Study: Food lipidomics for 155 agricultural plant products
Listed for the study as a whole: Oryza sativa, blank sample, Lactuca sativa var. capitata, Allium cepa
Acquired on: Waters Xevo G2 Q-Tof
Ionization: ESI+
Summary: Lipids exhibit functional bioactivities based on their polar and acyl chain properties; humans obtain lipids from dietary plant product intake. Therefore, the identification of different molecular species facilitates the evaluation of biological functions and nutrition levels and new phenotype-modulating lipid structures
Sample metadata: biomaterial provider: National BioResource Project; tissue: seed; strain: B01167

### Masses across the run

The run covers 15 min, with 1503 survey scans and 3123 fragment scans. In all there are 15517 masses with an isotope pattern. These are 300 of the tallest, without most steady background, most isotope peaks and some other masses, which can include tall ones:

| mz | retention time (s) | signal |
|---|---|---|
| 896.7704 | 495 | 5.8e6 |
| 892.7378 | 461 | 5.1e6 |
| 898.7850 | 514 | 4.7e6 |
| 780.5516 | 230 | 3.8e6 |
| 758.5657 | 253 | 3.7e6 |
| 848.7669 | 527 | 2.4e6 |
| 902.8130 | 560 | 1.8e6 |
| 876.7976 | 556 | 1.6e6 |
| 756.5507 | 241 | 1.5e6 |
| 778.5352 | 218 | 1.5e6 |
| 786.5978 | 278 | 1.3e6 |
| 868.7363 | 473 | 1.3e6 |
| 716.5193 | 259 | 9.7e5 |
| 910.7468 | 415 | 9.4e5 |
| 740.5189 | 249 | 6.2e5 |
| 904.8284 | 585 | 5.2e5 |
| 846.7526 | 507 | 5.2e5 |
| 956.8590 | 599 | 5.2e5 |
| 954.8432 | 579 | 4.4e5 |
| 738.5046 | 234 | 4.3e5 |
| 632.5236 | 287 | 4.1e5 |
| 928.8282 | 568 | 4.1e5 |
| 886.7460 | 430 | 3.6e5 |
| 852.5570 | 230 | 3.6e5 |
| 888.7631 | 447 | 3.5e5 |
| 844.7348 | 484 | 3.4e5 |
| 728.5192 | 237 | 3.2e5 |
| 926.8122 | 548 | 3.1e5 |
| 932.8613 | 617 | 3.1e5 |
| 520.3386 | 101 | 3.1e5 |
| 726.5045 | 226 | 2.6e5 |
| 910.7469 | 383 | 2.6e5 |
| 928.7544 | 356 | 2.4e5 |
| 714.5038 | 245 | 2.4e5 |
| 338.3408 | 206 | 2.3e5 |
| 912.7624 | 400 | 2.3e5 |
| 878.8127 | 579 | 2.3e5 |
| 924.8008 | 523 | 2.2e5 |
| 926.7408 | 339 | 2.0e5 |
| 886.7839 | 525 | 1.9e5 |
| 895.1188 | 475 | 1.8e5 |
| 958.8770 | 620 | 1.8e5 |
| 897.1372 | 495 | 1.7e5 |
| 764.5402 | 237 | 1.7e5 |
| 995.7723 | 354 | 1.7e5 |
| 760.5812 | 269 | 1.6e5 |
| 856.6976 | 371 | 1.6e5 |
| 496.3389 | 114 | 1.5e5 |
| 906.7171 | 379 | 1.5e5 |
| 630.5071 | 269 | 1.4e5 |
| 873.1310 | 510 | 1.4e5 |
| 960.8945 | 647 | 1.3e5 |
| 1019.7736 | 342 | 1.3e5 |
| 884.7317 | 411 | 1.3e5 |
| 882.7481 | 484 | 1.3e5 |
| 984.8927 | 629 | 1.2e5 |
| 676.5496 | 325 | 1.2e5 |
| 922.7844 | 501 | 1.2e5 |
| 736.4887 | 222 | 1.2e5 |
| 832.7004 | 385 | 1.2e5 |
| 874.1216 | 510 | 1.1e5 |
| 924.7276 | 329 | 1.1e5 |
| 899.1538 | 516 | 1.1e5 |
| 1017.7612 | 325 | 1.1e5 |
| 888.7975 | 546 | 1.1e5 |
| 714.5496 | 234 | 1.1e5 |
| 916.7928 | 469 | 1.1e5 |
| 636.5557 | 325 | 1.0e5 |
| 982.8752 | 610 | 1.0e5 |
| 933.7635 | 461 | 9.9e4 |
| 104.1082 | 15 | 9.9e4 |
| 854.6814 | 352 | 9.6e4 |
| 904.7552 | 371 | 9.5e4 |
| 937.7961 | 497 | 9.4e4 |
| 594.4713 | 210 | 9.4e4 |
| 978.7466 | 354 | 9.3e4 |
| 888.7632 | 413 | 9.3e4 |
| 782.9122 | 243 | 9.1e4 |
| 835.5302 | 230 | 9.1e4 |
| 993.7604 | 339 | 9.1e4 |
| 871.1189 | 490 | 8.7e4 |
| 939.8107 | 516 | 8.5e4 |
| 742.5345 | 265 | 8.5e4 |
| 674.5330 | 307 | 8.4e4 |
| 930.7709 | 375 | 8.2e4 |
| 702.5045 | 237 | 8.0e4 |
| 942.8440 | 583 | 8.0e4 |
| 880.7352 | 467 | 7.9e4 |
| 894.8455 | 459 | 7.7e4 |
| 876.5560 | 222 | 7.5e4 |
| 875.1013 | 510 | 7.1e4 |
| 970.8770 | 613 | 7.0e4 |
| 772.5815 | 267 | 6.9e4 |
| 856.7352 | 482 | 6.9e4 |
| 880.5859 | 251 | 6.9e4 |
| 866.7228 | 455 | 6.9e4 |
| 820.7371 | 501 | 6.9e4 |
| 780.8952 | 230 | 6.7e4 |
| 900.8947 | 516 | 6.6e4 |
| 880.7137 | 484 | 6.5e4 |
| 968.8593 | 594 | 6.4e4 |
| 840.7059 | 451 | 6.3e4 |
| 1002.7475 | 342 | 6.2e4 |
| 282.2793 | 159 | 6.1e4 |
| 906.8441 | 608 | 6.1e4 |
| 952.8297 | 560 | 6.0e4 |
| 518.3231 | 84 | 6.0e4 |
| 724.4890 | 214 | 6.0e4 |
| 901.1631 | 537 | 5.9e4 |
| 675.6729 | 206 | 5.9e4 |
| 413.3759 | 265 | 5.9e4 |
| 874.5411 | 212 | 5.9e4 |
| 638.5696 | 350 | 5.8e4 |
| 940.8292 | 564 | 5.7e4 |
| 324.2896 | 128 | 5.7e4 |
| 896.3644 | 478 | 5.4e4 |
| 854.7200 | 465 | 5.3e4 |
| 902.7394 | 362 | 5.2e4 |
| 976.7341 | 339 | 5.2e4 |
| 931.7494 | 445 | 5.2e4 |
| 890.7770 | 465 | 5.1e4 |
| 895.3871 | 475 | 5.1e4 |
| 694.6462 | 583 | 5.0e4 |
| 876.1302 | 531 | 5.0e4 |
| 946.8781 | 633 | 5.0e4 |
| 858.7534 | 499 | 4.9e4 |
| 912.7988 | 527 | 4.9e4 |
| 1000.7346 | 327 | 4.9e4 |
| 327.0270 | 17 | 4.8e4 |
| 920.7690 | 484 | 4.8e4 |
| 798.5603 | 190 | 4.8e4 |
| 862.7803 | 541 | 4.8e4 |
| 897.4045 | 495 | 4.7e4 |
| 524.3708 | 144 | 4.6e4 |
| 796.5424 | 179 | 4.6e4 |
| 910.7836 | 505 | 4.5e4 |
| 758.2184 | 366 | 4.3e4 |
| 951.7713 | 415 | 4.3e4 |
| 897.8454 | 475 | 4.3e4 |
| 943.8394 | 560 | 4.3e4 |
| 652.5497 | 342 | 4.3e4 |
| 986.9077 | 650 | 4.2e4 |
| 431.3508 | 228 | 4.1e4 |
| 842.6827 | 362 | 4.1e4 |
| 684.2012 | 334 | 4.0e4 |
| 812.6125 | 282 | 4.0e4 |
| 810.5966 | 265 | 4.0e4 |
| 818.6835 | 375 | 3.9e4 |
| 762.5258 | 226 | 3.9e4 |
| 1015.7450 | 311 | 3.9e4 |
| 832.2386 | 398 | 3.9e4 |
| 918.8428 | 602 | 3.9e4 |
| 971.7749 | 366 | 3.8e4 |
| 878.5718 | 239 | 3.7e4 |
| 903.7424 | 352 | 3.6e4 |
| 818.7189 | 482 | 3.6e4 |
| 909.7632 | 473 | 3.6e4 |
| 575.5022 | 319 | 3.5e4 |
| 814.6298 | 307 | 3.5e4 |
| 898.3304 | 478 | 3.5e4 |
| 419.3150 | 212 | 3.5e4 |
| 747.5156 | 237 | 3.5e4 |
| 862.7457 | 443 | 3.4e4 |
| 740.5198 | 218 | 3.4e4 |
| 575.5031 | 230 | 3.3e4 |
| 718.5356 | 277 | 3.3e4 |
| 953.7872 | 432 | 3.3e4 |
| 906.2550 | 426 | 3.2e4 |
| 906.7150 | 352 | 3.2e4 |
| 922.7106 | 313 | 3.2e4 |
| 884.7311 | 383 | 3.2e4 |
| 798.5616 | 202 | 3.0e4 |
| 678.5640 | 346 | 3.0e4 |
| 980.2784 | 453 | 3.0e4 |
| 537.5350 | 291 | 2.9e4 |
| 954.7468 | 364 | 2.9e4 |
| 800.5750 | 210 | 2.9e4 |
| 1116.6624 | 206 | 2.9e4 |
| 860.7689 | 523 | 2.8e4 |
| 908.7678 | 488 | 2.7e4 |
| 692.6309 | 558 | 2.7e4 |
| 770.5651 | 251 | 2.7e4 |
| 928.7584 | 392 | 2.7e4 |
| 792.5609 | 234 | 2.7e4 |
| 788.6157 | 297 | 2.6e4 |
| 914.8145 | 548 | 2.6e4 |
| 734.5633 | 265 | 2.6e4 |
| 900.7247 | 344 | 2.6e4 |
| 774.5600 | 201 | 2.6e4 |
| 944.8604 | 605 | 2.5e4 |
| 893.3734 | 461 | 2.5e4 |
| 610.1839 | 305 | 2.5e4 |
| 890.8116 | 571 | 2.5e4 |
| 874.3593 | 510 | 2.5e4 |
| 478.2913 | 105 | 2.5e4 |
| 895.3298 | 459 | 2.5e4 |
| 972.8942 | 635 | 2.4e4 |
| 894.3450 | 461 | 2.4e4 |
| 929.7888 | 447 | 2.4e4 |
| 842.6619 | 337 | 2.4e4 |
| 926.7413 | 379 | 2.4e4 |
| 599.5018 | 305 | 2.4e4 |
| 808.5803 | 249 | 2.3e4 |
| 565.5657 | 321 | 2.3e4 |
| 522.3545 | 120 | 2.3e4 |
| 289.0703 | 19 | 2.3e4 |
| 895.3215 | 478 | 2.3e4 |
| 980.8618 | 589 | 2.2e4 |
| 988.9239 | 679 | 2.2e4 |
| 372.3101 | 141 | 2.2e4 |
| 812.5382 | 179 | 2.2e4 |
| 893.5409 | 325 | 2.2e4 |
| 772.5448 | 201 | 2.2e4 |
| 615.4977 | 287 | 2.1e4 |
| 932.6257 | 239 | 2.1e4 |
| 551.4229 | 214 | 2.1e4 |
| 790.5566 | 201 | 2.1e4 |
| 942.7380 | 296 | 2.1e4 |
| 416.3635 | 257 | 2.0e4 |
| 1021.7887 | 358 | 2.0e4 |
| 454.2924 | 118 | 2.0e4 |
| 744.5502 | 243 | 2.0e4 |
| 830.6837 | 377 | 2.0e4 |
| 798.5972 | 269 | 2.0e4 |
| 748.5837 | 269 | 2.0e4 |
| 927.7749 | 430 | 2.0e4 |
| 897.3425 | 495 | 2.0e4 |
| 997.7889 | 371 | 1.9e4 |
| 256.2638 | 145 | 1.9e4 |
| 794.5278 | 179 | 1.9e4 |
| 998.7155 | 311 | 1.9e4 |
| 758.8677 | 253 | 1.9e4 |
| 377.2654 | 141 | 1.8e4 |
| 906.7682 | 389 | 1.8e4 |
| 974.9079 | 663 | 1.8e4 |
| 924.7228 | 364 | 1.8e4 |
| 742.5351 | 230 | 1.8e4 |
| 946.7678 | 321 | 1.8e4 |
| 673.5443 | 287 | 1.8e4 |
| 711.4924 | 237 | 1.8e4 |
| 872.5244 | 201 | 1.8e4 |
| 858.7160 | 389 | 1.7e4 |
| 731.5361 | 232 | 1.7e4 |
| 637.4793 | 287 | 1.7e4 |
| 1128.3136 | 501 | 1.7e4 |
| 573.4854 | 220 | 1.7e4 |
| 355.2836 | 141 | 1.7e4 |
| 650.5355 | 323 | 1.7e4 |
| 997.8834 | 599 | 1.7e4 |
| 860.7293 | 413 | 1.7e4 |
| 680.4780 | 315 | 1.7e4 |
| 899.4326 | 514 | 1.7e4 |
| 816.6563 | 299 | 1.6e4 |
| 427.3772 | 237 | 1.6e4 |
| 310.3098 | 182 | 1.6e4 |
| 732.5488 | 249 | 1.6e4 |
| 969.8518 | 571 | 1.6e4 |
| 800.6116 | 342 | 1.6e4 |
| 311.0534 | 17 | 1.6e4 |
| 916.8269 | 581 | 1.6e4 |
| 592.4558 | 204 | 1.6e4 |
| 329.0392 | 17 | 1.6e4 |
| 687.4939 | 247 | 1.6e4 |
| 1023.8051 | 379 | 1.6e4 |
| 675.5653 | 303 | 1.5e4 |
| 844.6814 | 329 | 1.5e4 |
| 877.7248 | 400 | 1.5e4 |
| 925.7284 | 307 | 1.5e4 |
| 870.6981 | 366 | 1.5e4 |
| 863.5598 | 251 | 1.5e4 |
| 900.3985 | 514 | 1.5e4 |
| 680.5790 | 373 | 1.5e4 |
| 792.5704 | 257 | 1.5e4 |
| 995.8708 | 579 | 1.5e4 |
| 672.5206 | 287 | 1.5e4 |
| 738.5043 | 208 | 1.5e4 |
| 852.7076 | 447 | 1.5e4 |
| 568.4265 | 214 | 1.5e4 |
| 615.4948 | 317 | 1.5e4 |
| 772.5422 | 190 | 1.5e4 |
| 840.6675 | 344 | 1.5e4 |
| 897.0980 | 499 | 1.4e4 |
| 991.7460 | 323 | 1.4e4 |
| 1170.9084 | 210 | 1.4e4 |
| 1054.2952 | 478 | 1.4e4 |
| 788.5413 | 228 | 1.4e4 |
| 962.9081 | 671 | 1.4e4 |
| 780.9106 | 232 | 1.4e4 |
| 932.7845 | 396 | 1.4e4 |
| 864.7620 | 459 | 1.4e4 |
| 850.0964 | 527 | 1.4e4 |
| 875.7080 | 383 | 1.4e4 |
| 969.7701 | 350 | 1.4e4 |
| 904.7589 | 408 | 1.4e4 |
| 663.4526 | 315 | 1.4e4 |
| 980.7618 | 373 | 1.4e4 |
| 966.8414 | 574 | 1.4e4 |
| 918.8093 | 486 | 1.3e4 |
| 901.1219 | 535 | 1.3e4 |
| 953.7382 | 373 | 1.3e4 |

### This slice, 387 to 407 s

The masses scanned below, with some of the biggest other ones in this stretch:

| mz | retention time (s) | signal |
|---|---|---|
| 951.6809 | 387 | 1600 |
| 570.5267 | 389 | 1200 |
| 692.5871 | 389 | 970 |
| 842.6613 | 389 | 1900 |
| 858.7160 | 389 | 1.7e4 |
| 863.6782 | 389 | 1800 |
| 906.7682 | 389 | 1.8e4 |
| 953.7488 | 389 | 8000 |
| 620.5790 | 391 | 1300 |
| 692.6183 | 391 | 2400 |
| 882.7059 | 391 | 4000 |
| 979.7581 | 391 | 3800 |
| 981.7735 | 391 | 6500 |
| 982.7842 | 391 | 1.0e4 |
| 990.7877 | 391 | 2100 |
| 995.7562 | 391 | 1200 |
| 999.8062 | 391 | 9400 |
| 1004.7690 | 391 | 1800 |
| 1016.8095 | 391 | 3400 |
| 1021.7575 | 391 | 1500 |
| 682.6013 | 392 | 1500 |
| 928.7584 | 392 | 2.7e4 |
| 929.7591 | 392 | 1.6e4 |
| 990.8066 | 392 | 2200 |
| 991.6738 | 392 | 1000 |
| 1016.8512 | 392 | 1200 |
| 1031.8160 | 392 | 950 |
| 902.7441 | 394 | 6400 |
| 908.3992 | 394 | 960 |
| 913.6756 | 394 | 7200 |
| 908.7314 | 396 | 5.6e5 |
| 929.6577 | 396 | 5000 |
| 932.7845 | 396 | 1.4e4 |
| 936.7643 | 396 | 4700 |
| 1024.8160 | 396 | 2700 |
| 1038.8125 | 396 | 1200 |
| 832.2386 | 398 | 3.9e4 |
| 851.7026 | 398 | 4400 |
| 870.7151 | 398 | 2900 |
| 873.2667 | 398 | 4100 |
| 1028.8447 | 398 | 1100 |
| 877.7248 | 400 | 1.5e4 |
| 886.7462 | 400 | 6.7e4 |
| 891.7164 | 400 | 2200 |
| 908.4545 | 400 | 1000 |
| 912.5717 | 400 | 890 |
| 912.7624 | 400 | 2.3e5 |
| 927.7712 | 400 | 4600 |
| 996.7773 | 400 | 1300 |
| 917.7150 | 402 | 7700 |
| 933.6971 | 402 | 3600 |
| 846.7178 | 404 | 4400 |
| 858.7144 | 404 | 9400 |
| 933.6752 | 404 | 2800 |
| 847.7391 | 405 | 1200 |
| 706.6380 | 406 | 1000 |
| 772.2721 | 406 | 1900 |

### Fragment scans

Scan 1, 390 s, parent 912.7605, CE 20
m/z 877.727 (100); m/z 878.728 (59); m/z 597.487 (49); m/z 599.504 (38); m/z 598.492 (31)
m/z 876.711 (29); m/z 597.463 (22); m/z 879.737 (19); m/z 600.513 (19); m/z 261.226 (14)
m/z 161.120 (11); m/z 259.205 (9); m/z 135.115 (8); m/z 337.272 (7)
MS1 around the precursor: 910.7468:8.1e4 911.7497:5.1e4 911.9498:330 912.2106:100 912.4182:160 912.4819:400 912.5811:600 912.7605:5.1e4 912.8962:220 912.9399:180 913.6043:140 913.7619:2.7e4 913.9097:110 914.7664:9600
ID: Ion formula C57H102NO7+; adduct and structure open. Likely class: Glycerolipids.
Annotated peaks:
259.205 = C18H27O+
597.487 = C39H65O4+
599.504 = C39H67O4+
877.727 = C57H97O6+ (loss of H2O + NH3)
878.728 = C56H96NO6+

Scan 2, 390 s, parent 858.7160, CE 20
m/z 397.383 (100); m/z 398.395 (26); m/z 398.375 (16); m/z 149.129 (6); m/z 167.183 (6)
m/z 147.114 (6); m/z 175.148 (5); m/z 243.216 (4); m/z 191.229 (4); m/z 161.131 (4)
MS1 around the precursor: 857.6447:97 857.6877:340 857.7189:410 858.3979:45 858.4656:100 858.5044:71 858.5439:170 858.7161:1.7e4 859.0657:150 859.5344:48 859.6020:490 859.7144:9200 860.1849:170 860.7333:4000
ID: [M+NH4]+ of C53H92O7: Sitoindoside II, CCCCCCCCC=CCCCCCCCC(=O)OCC1OC(OC2CCC3(C)C(=CCC4C3CCC3(C)C(C(C)CCC(CC)C(C)C)CCC43)C2)C(O)C(O)C1O, or an isomer much like it. Likely class: Steroids and steroid derivatives.
Annotated peaks:
175.148 = C13H19+
397.383 = C29H49+
Structure candidates for C53H92O7 [M+NH4]+, most likely first:
Sitoindoside II, CCCCCCCCC=CCCCCCCCC(=O)OCC1OC(OC2CCC3(C)C(=CCC4C3CCC3(C)C(C(C)CCC(CC)C(C)C)CCC43)C2)C(O)C(O)C1O 0.39
other 0.61

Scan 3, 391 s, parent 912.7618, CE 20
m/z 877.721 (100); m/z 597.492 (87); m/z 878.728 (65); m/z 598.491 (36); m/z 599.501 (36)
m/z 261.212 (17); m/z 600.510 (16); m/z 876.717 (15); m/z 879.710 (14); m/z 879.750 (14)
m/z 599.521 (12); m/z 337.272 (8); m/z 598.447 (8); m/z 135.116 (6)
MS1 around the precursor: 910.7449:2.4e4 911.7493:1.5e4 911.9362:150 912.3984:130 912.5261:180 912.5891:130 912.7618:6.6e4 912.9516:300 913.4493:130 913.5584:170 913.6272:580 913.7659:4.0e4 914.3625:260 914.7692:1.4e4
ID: Ion formula C57H102NO7+; adduct and structure open. Likely class: Glycerolipids.
Annotated peaks:
597.492 = C39H65O4+
598.447 = C37H60NO5+
598.491 = C38H64NO4+
599.501 = C39H67O4+
878.728 = C56H96NO6+

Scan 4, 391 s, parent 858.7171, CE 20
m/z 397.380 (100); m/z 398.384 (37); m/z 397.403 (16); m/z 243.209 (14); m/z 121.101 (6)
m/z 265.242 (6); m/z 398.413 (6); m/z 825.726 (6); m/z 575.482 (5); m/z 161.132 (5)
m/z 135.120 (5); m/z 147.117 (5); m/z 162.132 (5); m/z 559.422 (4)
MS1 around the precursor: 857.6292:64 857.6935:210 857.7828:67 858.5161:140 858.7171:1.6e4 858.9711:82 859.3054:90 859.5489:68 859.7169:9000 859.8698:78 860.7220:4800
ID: Ion formula C53H96NO7+; adduct and structure open. A better scan would help confirm this.

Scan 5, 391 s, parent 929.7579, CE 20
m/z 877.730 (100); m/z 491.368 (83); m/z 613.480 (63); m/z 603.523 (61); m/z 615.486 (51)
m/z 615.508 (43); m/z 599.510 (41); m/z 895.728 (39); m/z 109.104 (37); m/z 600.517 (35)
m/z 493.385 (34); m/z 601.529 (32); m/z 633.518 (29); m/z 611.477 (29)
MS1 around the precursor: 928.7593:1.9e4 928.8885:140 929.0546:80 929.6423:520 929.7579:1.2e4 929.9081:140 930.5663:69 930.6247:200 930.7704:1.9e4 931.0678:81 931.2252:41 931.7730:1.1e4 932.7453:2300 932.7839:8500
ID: Best ion formula, uncertain: C57H102NO8+. The selected precursor is its M+1 isotope peak.

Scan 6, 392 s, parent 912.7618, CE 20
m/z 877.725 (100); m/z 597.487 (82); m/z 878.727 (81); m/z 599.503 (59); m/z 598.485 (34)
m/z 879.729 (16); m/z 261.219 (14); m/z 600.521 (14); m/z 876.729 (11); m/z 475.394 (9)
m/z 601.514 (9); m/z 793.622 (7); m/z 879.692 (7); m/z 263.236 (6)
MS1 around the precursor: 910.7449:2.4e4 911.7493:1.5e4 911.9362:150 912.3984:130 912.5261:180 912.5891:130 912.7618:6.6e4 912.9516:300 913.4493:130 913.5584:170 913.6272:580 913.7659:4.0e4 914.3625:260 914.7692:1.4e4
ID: Ion formula C57H102NO7+; adduct and structure open. Likely class: Glycerolipids.
Annotated peaks:
475.394 = C34H51O+
597.487 = C39H65O4+
598.485 = C38H64NO4+
599.503 = C39H67O4+
600.521 = C35H70NO6+
877.725 = C57H97O6+ (loss of H2O + NH3)
878.727 = C56H96NO6+

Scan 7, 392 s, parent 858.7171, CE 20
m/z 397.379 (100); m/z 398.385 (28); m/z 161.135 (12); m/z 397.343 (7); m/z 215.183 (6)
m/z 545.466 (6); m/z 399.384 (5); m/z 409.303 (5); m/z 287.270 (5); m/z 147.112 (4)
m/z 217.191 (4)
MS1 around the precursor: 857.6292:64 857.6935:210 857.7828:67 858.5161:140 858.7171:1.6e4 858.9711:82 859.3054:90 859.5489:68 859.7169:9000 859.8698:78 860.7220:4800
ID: Ion formula C53H96NO7+; adduct and structure open.

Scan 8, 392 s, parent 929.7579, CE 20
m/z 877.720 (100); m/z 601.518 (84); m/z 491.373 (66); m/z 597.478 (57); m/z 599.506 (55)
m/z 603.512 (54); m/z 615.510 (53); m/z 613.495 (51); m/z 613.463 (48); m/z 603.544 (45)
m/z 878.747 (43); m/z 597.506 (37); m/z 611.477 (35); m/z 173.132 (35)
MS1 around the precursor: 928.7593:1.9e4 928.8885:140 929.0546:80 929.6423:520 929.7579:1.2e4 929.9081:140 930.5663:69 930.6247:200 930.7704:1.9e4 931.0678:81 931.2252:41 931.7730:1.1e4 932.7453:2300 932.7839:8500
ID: Best ion formula, uncertain: C57H102NO8+. The selected precursor is its M+1 isotope peak.

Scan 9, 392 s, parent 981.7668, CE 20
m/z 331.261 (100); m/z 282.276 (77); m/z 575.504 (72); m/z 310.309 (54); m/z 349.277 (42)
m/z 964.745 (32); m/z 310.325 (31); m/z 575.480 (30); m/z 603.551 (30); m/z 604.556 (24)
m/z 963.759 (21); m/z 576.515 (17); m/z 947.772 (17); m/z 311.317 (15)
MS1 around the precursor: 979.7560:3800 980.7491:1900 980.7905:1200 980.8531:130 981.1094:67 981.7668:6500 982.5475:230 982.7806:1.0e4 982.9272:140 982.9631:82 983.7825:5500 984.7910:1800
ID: Neutral losses: NH3 to 964.745, H2O to 963.759.

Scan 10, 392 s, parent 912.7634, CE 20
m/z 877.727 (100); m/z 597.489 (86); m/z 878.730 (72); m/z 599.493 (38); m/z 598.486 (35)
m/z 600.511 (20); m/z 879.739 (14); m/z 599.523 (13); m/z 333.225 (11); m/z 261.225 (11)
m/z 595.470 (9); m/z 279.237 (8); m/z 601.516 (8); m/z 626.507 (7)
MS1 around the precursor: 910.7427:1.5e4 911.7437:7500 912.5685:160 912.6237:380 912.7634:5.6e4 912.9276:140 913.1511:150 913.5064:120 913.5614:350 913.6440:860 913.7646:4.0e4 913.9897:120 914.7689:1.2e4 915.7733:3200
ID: Ion formula C57H102NO7+; adduct and structure open. Likely class: Glycerolipids.
Annotated peaks:
333.225 = C24H29O+
595.470 = C39H63O4+
597.489 = C39H65O4+
598.486 = C38H64NO4+
599.493 = C35H67O7+
599.523 = C36H71O6+
626.507 = C36H68NO7+
877.727 = C57H97O6+ (loss of H2O + NH3)
878.730 = C56H96NO6+

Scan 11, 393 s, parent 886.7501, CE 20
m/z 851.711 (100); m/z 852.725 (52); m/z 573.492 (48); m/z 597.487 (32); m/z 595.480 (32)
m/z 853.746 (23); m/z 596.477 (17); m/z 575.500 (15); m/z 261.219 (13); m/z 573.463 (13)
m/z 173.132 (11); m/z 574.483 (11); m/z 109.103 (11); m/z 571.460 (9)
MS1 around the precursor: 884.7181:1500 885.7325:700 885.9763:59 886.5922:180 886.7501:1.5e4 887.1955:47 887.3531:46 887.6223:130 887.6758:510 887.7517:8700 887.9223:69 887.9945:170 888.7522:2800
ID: Ion formula C55H100NO7+; adduct and structure open. Likely class: Glycerolipids.
Annotated peaks:
109.103 = C8H13+
173.132 = C13H17+
571.460 = C33H63O7+
573.492 = C37H65O4+
574.483 = C36H64NO4+
597.487 = C39H65O4+
851.711 = C55H95O6+ (loss of H2O + NH3)

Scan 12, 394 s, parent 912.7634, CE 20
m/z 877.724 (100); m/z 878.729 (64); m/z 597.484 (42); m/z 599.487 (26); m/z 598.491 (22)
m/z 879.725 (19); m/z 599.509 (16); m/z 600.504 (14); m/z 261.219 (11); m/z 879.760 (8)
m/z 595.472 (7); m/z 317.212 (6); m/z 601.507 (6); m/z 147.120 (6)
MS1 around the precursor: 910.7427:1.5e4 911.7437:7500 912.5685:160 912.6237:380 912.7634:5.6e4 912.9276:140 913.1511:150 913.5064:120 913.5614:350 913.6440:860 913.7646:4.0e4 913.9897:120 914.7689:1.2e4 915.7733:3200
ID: Ion formula C57H102NO7+; adduct and structure open.

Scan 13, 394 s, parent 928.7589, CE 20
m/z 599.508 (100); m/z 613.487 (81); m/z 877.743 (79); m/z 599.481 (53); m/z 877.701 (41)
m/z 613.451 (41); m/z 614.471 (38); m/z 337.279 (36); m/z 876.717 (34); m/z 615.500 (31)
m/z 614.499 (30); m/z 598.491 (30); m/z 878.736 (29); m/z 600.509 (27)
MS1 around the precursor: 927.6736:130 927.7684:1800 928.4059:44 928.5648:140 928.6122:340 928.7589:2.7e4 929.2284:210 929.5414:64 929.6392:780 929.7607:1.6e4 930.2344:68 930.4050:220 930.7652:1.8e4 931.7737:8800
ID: Best ion formula, uncertain: C57H102NO8+.
Annotated peaks:
598.491 = C38H64NO4+
599.508 = C39H67O4+
613.451 = C38H61O6+
613.487 = C39H65O5+
614.499 = C35H68NO7+
615.500 = C39H67O5+
876.717 = C56H94NO6+

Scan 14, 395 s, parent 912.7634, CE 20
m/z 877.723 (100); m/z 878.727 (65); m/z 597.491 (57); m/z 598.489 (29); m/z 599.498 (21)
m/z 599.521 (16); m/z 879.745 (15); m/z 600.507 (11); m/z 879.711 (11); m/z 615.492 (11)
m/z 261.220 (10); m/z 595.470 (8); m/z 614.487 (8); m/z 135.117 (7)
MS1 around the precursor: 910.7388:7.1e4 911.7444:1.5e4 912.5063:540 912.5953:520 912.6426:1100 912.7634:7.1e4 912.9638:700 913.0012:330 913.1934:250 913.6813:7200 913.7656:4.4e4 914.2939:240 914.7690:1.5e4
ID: Ion formula C57H102NO7+; adduct and structure open. Likely class: Glycerolipids.
Annotated peaks:
135.117 = C10H15+
261.220 = C18H29O+
595.470 = C39H63O4+
597.491 = C39H65O4+
598.489 = C38H64NO4+
600.507 = C38H66NO4+
878.727 = C56H96NO6+

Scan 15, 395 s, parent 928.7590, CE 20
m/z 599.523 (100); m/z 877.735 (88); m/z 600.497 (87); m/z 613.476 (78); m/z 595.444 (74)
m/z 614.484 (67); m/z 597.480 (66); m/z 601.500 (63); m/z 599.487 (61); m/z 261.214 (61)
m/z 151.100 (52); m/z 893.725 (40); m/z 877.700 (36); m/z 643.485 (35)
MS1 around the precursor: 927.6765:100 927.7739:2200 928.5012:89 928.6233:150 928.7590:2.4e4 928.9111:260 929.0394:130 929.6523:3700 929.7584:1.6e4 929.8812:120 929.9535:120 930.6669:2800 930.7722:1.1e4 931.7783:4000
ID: Best ion formula, uncertain: C57H102NO8+. A better scan would help confirm this.
Annotated peaks:
599.487 = C35H67O7+
599.523 = C36H71O6+
600.497 = C38H66NO4+
614.484 = C38H64NO5+
893.725 = C57H97O7+ (loss of H2O + NH3)

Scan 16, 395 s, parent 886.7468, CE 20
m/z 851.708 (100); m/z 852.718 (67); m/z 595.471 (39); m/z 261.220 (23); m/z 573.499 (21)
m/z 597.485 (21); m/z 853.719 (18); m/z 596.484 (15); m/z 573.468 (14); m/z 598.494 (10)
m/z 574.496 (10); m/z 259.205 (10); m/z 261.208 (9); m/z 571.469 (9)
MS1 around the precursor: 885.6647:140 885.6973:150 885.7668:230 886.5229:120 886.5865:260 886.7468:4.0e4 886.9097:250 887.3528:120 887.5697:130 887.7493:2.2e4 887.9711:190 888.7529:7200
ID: Ion formula C55H100NO7+; adduct and structure open. Likely class: Glycerolipids.
Annotated peaks:
259.205 = C18H27O+
261.208 = C14H29O4+
261.220 = C18H29O+
597.485 = C39H65O4+
852.718 = C54H94NO6+

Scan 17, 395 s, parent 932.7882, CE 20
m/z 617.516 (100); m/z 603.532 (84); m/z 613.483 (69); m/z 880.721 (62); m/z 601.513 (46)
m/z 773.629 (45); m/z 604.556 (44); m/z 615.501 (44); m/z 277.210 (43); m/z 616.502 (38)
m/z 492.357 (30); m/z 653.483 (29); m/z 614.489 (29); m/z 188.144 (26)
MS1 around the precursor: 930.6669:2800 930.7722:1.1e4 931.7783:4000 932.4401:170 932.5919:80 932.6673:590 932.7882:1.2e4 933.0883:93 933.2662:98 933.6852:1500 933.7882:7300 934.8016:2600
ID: Best ion formula, uncertain: C57H106NO8+. A better scan would help confirm this.
Annotated peaks:
188.144 = C13H18N+
492.357 = C25H50NO8+
604.556 = C35H74NO6+
615.501 = C39H67O5+
616.502 = C38H66NO5+
617.516 = C39H69O5+
773.629 = C48H85O7+

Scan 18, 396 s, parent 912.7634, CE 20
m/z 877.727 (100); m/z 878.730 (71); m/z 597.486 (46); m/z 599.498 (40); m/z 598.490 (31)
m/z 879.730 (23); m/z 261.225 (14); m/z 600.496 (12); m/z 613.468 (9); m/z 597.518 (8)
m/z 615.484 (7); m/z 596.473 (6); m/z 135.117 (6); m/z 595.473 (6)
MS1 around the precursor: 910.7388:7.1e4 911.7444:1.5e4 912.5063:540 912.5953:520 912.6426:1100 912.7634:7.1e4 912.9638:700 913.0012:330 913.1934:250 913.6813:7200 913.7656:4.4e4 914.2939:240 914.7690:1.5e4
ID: Ion formula C57H102NO7+; adduct and structure open. Likely class: Glycerolipids.
Annotated peaks:
135.117 = C10H15+
595.473 = C39H63O4+
596.473 = C38H62NO4+
597.486 = C39H65O4+
598.490 = C38H64NO4+
600.496 = C38H66NO4+
877.727 = C57H97O6+ (loss of H2O + NH3)
878.730 = C56H96NO6+

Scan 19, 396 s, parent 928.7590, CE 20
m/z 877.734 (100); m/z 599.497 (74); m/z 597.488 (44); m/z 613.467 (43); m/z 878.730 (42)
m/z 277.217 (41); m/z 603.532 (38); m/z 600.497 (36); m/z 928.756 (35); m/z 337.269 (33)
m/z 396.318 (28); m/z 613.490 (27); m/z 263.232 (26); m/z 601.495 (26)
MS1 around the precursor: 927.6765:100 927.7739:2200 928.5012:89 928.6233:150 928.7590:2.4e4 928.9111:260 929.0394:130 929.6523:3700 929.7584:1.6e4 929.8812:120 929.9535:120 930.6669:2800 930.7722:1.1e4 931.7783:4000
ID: Best ion formula, uncertain: C57H102NO8+.
Annotated peaks:
277.217 = C18H29O2+
597.488 = C39H65O4+
613.467 = C35H65O8+
613.490 = C39H65O5+
878.730 = C56H96NO6+
928.756 = C57H102NO8+ precursor

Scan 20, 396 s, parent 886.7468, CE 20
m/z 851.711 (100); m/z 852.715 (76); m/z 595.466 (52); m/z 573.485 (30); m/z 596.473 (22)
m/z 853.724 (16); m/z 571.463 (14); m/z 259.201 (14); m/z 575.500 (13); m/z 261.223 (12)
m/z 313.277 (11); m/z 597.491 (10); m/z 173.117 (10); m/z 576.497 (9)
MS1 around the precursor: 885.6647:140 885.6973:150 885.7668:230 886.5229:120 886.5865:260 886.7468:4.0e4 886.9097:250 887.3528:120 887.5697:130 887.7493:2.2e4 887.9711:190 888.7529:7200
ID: Ion formula C55H100NO7+; adduct and structure open. Likely class: Glycerolipids.
Annotated peaks:
173.117 = C9H17O3+
261.223 = C18H29O+
313.277 = C19H37O3+
597.491 = C39H65O4+
851.711 = C55H95O6+ (loss of H2O + NH3)
852.715 = C54H94NO6+

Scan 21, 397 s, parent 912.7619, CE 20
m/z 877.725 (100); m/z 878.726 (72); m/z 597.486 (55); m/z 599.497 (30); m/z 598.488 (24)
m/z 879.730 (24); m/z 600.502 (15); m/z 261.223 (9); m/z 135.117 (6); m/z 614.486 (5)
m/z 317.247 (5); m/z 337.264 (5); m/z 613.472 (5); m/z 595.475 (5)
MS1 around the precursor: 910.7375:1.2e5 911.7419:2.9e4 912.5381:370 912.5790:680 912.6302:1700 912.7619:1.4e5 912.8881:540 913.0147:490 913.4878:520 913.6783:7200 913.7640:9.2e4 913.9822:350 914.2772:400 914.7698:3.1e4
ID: Ion formula C57H102NO7+; adduct and structure open. Likely class: Glycerolipids.
Annotated peaks:
135.117 = C10H15+
261.223 = C18H29O+
317.247 = C21H33O2+
595.475 = C39H63O4+
597.486 = C39H65O4+
600.502 = C38H66NO4+
614.486 = C38H64NO5+
877.725 = C57H97O6+ (loss of H2O + NH3)
878.726 = C56H96NO6+

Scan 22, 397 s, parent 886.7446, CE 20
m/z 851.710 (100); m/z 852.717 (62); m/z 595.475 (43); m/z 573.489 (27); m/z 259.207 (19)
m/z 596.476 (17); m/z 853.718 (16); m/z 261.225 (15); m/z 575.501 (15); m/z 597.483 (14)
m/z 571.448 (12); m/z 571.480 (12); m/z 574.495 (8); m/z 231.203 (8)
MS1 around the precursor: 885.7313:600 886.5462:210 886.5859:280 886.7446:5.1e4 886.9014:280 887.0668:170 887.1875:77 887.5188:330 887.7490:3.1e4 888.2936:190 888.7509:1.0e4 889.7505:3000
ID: Ion formula C55H100NO7+; adduct and structure open. Likely class: Glycerolipids.
Annotated peaks:
259.207 = C18H27O+
261.225 = C18H29O+
571.480 = C37H63O4+
573.489 = C37H65O4+
575.501 = C37H67O4+
851.710 = C55H95O6+ (loss of H2O + NH3)
852.717 = C54H94NO6+

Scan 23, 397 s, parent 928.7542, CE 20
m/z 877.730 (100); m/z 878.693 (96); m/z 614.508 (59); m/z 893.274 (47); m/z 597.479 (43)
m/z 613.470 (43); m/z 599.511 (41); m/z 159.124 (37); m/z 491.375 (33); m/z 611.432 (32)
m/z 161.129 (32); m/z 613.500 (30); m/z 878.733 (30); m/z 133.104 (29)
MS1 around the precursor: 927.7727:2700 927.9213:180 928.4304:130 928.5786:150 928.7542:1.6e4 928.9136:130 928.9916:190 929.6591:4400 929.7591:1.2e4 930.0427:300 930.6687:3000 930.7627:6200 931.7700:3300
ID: Best ion formula, uncertain: C57H102NO8+. A better scan would help confirm this.

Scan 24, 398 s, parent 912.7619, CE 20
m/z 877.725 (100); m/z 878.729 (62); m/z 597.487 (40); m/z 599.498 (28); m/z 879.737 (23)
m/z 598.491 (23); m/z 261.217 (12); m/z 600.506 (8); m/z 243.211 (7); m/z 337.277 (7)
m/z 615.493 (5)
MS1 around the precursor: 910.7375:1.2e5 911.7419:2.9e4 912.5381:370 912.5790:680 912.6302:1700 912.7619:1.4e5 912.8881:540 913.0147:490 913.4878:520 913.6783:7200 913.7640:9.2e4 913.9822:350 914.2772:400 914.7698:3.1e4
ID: Best ion formula, uncertain: C57H102NO7+. Likely class: Glycerolipids.
Annotated peaks:
243.211 = C18H27+
597.487 = C39H65O4+
598.491 = C38H64NO4+
600.506 = C38H66NO4+
877.725 = C57H97O6+ (loss of H2O + NH3)
878.729 = C56H96NO6+

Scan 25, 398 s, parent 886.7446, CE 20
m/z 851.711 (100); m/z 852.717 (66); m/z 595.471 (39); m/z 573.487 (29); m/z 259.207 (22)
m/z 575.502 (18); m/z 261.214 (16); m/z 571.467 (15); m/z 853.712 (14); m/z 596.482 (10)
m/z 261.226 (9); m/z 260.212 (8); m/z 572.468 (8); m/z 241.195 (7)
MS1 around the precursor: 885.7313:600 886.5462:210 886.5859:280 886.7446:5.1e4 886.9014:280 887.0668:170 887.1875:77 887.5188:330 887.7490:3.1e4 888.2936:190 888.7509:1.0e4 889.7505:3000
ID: Ion formula C55H100NO7+; adduct and structure open. Likely class: Glycerolipids.
Annotated peaks:
241.195 = C18H25+
259.207 = C18H27O+
572.468 = C36H62NO4+
573.487 = C37H65O4+
575.502 = C37H67O4+
851.711 = C55H95O6+ (loss of H2O + NH3)
852.717 = C54H94NO6+

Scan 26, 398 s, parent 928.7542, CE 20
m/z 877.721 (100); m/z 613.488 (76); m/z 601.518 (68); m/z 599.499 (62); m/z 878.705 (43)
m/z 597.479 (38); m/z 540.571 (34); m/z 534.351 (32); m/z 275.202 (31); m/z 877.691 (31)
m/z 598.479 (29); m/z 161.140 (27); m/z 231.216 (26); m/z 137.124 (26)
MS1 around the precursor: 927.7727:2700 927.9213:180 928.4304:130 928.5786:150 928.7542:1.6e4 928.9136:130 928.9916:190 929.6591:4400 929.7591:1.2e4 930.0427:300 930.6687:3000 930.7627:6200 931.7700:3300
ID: Best ion formula, uncertain: C57H102NO8+. A better scan would help confirm this.
Annotated peaks:
275.202 = C18H27O2+
540.571 = C35H74NO2+
601.518 = C39H69O4+
613.488 = C39H65O5+

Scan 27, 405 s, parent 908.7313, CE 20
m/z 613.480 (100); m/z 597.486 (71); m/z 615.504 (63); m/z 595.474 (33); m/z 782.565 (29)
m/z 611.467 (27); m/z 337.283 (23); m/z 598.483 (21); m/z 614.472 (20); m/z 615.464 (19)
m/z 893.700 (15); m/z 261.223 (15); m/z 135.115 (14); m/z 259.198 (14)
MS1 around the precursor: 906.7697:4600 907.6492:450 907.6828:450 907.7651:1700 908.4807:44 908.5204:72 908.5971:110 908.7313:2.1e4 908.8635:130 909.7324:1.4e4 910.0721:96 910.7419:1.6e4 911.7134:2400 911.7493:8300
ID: Ion formula C55H99NNaO7+; adduct and structure open. Another ion of the same compound would help confirm this.
Annotated peaks:
261.223 = C18H29O+
613.480 = C37H66NaO5+

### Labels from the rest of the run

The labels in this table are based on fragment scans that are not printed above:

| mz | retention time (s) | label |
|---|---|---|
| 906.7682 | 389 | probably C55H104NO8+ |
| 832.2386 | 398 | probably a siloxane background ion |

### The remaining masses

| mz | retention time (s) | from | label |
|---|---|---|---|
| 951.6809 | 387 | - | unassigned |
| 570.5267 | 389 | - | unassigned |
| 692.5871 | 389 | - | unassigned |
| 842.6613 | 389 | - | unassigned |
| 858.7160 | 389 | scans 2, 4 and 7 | Sitoindoside II or an isomer, C53H92O7 [M+NH4]+ |
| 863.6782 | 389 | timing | probably [M+Na]+ of the molecule that gives 858.7160 (Sitoindoside II or an isomer) |
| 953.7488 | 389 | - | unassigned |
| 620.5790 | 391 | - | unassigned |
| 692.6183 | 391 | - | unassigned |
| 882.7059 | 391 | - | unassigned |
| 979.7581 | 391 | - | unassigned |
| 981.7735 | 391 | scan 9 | unassigned |
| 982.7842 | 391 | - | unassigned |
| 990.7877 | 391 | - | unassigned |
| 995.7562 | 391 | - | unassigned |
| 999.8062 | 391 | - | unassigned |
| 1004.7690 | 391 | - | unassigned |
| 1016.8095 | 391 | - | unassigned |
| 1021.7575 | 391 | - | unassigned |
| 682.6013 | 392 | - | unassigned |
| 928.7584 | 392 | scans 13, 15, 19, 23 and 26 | tentatively C57H102NO8+ |
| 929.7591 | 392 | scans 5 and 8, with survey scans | probably an isotope peak of 928.7584 |
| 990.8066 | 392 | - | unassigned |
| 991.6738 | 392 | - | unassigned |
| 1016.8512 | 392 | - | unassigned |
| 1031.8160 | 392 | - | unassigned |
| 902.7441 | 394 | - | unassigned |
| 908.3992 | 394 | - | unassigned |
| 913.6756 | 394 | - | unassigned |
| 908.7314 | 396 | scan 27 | probably C55H99NNaO7+ |
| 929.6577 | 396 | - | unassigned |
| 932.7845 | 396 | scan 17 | tentatively C57H106NO8+ |
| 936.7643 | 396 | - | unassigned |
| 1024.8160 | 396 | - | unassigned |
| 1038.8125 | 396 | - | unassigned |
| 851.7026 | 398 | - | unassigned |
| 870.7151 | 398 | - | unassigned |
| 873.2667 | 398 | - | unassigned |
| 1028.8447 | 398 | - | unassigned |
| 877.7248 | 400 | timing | probably [M+H-H2O]+ of the molecule that gives 912.7624 (C57H98O7) |
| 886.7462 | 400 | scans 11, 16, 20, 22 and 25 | C55H100NO7+ |
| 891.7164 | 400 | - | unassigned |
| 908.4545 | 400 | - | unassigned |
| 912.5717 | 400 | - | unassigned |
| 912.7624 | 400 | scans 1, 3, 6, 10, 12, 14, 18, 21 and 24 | C57H102NO7+, which with 917.7150, 933.6971 and 877.7248 fits [M+NH4]+ of C57H98O7 |
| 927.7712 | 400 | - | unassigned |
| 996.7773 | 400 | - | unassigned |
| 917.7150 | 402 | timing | probably [M+Na]+ of the molecule that gives 912.7624 (C57H98O7) |
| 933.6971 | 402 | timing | probably [M+K]+ of the molecule that gives 912.7624 (C57H98O7) |
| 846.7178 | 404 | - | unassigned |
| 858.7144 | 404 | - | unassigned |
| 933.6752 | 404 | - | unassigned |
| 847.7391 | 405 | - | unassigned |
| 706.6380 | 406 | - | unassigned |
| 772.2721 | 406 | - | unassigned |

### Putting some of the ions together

- At 389 s, 2 masses probably come from one molecule, Sitoindoside II or an isomer (C53H92O7): 858.7160 [M+NH4]+ and 863.6782 [M+Na]+.
- At 400 s, 4 masses probably come from one molecule, C57H98O7: 912.7624 [M+NH4]+, 917.7150 [M+Na]+, 933.6971 [M+K]+ and 877.7248 [M+H-H2O]+.